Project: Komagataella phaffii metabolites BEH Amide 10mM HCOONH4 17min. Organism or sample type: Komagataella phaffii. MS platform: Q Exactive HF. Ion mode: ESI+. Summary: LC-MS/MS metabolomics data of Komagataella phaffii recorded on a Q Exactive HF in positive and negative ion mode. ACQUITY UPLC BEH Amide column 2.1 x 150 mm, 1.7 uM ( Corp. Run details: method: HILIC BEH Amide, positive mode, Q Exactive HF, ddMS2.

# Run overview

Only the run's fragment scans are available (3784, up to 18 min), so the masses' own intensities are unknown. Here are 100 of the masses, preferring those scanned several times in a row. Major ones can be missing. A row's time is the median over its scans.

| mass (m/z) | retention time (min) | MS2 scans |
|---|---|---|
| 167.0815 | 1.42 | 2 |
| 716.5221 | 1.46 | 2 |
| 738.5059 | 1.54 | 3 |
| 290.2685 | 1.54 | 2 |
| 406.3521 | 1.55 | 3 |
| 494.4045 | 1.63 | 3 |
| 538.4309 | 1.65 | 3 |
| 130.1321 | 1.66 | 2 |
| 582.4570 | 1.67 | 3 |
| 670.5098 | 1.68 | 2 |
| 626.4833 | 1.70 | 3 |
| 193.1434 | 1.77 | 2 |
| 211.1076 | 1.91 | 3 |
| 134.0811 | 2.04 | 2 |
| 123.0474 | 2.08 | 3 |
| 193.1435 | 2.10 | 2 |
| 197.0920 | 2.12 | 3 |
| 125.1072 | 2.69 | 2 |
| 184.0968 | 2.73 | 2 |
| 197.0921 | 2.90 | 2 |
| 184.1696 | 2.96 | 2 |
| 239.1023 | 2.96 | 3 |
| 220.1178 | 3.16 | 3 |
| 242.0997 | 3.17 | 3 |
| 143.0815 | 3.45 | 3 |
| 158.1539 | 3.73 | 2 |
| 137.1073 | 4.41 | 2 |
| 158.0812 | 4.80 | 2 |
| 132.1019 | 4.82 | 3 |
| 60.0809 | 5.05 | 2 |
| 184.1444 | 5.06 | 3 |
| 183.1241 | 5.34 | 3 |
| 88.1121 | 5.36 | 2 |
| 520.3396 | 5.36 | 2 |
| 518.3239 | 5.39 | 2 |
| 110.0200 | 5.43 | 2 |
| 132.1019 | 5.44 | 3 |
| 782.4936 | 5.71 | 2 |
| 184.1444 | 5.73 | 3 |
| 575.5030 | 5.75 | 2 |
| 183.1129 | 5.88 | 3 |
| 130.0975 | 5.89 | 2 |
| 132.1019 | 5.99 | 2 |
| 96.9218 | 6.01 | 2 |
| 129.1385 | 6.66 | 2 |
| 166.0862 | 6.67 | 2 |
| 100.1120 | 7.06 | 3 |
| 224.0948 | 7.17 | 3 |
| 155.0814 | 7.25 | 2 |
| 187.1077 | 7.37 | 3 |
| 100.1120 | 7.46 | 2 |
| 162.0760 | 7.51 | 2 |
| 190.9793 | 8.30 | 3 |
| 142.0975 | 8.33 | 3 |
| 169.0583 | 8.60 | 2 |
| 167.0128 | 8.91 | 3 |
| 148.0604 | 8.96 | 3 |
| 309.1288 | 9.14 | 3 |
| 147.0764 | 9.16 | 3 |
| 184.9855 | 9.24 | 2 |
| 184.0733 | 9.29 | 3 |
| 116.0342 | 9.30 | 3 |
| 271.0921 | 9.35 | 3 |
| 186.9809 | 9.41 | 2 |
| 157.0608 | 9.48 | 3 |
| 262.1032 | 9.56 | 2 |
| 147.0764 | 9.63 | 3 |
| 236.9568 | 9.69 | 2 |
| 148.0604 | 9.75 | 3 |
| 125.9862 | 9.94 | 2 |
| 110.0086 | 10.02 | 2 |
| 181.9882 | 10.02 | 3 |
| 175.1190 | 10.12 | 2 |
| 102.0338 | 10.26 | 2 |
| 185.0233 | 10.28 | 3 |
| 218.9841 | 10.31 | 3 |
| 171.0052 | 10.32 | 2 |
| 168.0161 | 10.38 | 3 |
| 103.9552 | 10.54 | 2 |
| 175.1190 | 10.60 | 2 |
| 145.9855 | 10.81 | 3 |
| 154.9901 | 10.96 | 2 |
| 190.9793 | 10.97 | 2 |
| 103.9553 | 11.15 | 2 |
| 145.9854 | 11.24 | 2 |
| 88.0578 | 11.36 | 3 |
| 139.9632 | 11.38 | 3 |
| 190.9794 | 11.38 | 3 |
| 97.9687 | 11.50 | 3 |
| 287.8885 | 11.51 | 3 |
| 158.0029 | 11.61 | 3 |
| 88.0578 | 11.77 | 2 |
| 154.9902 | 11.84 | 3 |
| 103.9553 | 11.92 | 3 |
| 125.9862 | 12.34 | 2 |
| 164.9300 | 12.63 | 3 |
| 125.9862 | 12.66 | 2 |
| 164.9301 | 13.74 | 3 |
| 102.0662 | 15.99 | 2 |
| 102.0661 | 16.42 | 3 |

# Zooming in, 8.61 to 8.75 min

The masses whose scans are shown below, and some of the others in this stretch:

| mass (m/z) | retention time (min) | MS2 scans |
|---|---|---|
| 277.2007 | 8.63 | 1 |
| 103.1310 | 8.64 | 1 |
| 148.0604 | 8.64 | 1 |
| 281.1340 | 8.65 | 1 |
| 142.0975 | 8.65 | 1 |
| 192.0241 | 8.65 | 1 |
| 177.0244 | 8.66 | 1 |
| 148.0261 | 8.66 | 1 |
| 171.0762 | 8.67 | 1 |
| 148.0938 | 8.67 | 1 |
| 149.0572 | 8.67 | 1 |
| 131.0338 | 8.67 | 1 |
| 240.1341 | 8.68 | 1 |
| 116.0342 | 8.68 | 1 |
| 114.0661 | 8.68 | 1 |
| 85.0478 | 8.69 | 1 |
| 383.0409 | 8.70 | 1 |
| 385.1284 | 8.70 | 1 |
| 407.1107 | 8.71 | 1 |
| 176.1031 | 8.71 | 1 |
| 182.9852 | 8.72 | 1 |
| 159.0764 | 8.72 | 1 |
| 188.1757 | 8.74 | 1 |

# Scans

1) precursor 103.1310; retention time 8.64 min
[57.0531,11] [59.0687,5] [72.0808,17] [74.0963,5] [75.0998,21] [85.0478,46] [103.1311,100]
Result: Ion formula C6H16N+; adduct and structure open. What was isolated is the M+1 isotope of that ion.

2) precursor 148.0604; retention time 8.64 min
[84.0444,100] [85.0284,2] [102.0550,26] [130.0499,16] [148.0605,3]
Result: Level 2: glutamic acid | C5H9NO4 | [M+H]+ | NC(CCC(=O)O)C(=O)O. Belongs to Carboxylic acids and derivatives.
Fragment ions: m/z 84.0444 C4H6NO+ (CH2O2 + H2O lost) | m/z 85.0284 C4H5O2+ (CH5NO2 lost) | m/z 102.0550 C4H8NO2+ (CH2O2 lost) | m/z 130.0499 C5H8NO3+ (H2O lost) | m/z 148.0605 C5H10NO4+ (precursor)

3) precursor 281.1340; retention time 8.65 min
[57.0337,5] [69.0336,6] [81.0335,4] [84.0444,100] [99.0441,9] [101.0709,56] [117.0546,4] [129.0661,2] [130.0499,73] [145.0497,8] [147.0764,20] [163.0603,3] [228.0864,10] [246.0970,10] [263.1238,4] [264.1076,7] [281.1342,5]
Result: Likely formula C10H20N2O7 ([M+H]+, ion C10H21N2O7+). Likely class: Carboxylic acids and derivatives.
Ranked candidates for C10H20N2O7 [M+H]+: NC(=O)CCC(N)C(=O)OCC(O)C(O)C(O)CO (in silico) 20% | NC(=O)CCC(NCC(O)C(O)C(O)CO)C(=O)O 3% | something else 77%
Fragment ions: m/z 57.0337 C3H5O+ | m/z 69.0336 C4H5O+ | m/z 81.0335 C5H5O+ | m/z 84.0444 C4H6NO+ (C6H15NO6 lost) | m/z 99.0441 C5H7O2+ (C5H14N2O5 lost) | m/z 101.0709 C4H9N2O+ (C6H12O6 lost) | m/z 117.0546 C5H9O3+ (C5H12N2O4 lost) | m/z 130.0499 C5H8NO3+ (C5H13NO4 lost) | m/z 145.0497 C6H9O4+ (C4H12N2O3 lost) | m/z 147.0764 C5H11N2O3+ (C5H10O4 lost) | m/z 228.0864 C10H14NO5+ (2 H2O + NH3 lost) | m/z 246.0970 C10H16NO6+ (H2O + NH3 lost) | m/z 263.1238 C10H19N2O6+ (H2O lost) | m/z 264.1076 C10H18NO7+ (NH3 lost) | m/z 281.1342 C10H21N2O7+ (precursor)

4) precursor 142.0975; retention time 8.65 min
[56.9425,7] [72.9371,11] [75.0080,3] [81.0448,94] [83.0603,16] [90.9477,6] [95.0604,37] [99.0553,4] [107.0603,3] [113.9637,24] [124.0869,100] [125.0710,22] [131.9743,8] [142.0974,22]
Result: Putatively Histidinol (C6H11N3O, [M+H]+): NC(CO)Cc1cnc[nH]1. (Organic nitrogen compounds / Organonitrogen compounds).
Fragment ions: m/z 81.0448 C4H5N2+ from *Cc1cnc[nH]1 | m/z 83.0603 C4H7N2+ from *Cc1cnc[nH]1 | m/z 95.0604 C5H7N2+ (CH5NO lost) | m/z 107.0603 C6H7N2+ (H2O + NH3 lost) | m/z 124.0869 C6H10N3+ (H2O lost) | m/z 125.0710 C6H9N2O+ (NH3 lost) | m/z 142.0974 C6H12N3O+ (precursor)

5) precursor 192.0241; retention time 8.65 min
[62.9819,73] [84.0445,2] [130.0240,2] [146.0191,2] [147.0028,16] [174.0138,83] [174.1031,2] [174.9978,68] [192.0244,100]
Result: Comes out with scan 2, and together they fit one molecule, C5H9NO4, as [M+H]+ there and [M+2Na-H]+ here. Going by this scan only: Precursor loses NH3 to 174.9978, H2O to 174.0138, CH3NO to 147.0028, C5H7NO3 to 62.9819. No formula scored well. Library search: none.

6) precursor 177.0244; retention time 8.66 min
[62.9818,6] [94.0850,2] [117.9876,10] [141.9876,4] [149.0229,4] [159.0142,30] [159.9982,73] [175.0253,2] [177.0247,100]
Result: Precursor loses NH3 to 159.9982, H2O to 159.0142. Ranked ion formulas (unconfirmed): C4H6FN4OS+ 0.71. Top candidate: [M+H]+ of C4H5FN4OS. Assuming C4H6FN4OS+: fragments: 159.9982 C4H3FN3OS+, 159.0142 C4H4FN4S+, 141.9876 C4HFN3S+. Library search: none.

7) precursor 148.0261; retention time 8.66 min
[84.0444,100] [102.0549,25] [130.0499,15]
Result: Fragments with one fitting formula: 84.0444 C4H6NO+. No formula scored well. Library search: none.

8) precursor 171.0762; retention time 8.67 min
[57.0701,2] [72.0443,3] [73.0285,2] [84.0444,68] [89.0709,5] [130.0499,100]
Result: Ion formula C7H11N2O3+; adduct and structure open. Likely class: Carboxylic acids and derivatives.
Fragment ions: m/z 84.0444 C4H6NO+ (C3H5NO2 lost) | m/z 89.0709 C3H9N2O+ (C4H2O2 lost) | m/z 130.0499 C5H8NO3+ (C2H3N lost)

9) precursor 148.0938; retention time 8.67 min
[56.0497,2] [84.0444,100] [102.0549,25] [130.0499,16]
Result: Fragments with one fitting formula: 102.0549 C4H8NO2+. No formula scored well. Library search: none.

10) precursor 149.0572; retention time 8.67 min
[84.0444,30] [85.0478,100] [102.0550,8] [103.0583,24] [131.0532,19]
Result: Fragments with one fitting formula: 102.0550 C4H8NO2+, 84.0444 C4H6NO+. No formula scored well. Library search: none.

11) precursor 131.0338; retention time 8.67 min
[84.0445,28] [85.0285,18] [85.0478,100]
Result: Likely formula C5H6O4 ([M+H]+, ion C5H7O4+). Some main peaks are unassigned, so the spectrum may be mixed.

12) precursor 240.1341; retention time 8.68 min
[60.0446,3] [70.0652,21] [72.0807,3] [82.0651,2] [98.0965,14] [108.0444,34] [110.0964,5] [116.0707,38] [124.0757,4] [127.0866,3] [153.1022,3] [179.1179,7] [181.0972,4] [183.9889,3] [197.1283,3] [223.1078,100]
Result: Likely formula C11H17N3O3 ([M+H]+, ion C11H18N3O3+).
Fragment ions: m/z 70.0652 C4H8N+ (C7H10N2O3 lost) | m/z 98.0965 C6H12N+ (C5H6N2O3 lost) | m/z 108.0444 C6H6NO+ (C5H12N2O2 lost) | m/z 110.0964 C7H12N+ (C4H6N2O3 lost) | m/z 116.0707 C5H10NO2+ (C6H8N2O lost) | m/z 179.1179 C10H15N2O+ (CH3NO2 lost) | m/z 223.1078 C11H15N2O3+ (NH3 lost)

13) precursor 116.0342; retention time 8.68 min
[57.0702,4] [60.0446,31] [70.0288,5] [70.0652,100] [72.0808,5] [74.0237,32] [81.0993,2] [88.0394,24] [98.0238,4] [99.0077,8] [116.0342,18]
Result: Ion formula C4H6NO3+; adduct and structure open.

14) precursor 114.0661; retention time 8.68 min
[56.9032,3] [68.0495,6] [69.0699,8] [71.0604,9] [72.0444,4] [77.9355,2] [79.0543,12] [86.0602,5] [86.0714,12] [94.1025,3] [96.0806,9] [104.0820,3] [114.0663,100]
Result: Best ion formula, uncertain: C4H8N3O+. This spectrum alone may not be enough to confirm it.

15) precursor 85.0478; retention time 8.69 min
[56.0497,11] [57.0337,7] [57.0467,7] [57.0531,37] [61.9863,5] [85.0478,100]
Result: Precursor loses CO to 57.0531. No formula scored well. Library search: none.

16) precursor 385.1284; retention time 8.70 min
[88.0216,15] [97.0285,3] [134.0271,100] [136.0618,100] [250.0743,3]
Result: [M+H]+, C14H20N6O5S, Nc1ncnc2c1ncn2C1OC(CSCCC(N)C(=O)O)C(O)C1O, S-adenosylhomocysteine [level 2]. Belongs to 5-deoxyribonucleosides.
Fragment ions: m/z 88.0216 C3H6NS+ | m/z 97.0285 C5H5O2+ | m/z 134.0271 C4H8NO2S+ from *SCCC(N)C(=O)O | m/z 136.0618 C5H6N5+ protonated adenine | m/z 250.0743 C9H16NO5S+ from *C1OC(CSCCC(N)C(=O)O)C(O)C1O

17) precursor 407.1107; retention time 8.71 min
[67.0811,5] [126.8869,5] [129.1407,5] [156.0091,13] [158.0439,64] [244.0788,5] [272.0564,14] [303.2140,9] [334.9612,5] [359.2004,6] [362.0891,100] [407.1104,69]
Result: Elutes with scan 16, and together they fit one molecule, C14H20N6O5S, as [M+H]+ there and [M+Na]+ here. [M+Na]+ of C14H20N6O5S, probably S-adenosylhomocysteine, Nc1ncnc2c1ncn2C1OC(CSCCC(N)C(=O)O)C(O)C1O. Likely class: 5'-deoxyribonucleosides.
Ranked candidates for C14H20N6O5S [M+Na]+: S-adenosylhomocysteine, Nc1ncnc2c1ncn2C1OC(CSCCC(N)C(=O)O)C(O)C1O 83% | Nc1ccnc2c1nnn2C1OC(CSCCC(N)C(=O)O)C(O)C1O 5% | something else 12%
Fragment ions: m/z 156.0091 C4H7NNaO2S+ | m/z 272.0564 C9H15NNaO5S+ (C5H5N5 lost) | m/z 362.0891 C13H17N5NaO4S+ (CH3NO lost) | m/z 407.1104 C14H20N6NaO5S+ (precursor)

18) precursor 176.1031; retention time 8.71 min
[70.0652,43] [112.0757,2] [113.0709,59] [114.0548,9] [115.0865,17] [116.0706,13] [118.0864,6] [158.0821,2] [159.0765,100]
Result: Putatively Citrulline (C6H13N3O3, [M+H]+): C(CCC(N)C(=O)O)NC(N)=O A positional isomer or stereoisomer could give the same spectrum. Belongs to Organic acids and derivatives / Carboxylic acids and derivatives.
Fragment ions: m/z 70.0652 C4H8N+ (C2H6N2O3 lost) | m/z 113.0709 C5H9N2O+ (CH5NO2 lost) | m/z 114.0548 C5H8NO2+ (CH6N2O lost) | m/z 115.0865 C5H11N2O+ (CH3NO2 lost) | m/z 116.0706 C5H10NO2+ from *CCCC(N)C(=O)O | m/z 118.0864 C5H12NO2+ from *CCCC(N)C(=O)O | m/z 159.0765 C6H11N2O3+ (NH3 lost)

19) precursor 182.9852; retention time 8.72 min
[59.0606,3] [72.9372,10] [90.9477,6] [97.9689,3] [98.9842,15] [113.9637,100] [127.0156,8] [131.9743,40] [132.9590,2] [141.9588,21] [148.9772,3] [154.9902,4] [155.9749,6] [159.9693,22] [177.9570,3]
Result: Reads as inorganic or metal-containing ion.

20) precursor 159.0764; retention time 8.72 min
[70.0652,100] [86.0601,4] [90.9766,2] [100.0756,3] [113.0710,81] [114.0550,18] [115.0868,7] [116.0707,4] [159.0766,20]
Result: Elutes with scan 18, and together they fit one molecule, C6H13N3O3, as [M+H]+ there and [M+H-NH3]+ here. The ion is then C6H11N2O3+.
Fragment ions: m/z 70.0652 C4H8N+ (C2H3NO3 lost) | m/z 86.0601 C4H8NO+ (C2H3NO2 lost) | m/z 113.0710 C5H9N2O+ (CH2O2 lost) | m/z 114.0550 C5H8NO2+ (CH3NO lost) | m/z 115.0868 C5H11N2O+ (CO2 lost) | m/z 159.0766 C6H11N2O3+ (precursor)

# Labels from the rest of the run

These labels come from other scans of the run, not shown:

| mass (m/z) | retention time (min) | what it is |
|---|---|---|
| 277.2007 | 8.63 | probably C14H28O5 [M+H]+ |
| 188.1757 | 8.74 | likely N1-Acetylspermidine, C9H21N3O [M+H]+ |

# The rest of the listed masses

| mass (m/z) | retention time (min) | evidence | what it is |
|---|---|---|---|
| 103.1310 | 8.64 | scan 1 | perhaps an isotope peak of C6H16N+ |
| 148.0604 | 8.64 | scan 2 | putatively glutamic acid, C5H9NO4 [M+H]+ |
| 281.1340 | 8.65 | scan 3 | probably C10H20N2O7 [M+H]+ |
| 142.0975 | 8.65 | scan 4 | putatively Histidinol, C6H11N3O [M+H]+ |
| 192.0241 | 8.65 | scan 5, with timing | probably [M+2Na-H]+ of the molecule that gives 148.0604 (putatively glutamic acid) |
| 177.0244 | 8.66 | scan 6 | unassigned |
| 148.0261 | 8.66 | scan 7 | unassigned |
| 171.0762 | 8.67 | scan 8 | C7H11N2O3+ |
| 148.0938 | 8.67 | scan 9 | unassigned |
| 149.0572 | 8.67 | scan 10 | unassigned |
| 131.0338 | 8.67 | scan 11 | probably C5H6O4 [M+H]+ (the spectrum may be mixed) |
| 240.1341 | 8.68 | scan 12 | probably C11H17N3O3 [M+H]+ |
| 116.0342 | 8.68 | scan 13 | probably C4H6NO3+ |
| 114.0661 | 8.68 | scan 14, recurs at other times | tentatively C4H8N3O+ (perhaps background, or a peak's tail) |
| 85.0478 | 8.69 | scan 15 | unassigned |
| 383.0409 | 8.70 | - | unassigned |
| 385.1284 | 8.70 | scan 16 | putatively S-adenosylhomocysteine, C14H20N6O5S [M+H]+ |
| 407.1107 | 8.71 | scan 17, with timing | probably [M+Na]+ of the molecule that gives 385.1284 (putatively S-adenosylhomocysteine) |
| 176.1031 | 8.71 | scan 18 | putatively Citrulline, C6H13N3O3 [M+H]+ |
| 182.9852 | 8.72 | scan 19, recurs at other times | probably an inorganic or metal-containing ion (perhaps background, or a peak's tail) |
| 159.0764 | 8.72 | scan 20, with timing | probably [M+H-NH3]+ of the molecule that gives 176.1031 (putatively Citrulline) |

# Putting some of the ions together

- At 8.64 min, 2 masses probably come from one molecule, putatively glutamic acid (C5H9NO4): 148.0604 [M+H]+ and 192.0241 [M+2Na-H]+.
- At 8.70 min, 2 masses probably come from one molecule, putatively S-adenosylhomocysteine (C14H20N6O5S): 385.1284 [M+H]+ and 407.1107 [M+Na]+.
- At 8.71 min, 2 masses probably come from one molecule, putatively Citrulline (C6H13N3O3): 176.1031 [M+H]+ and 159.0764 [M+H-NH3]+.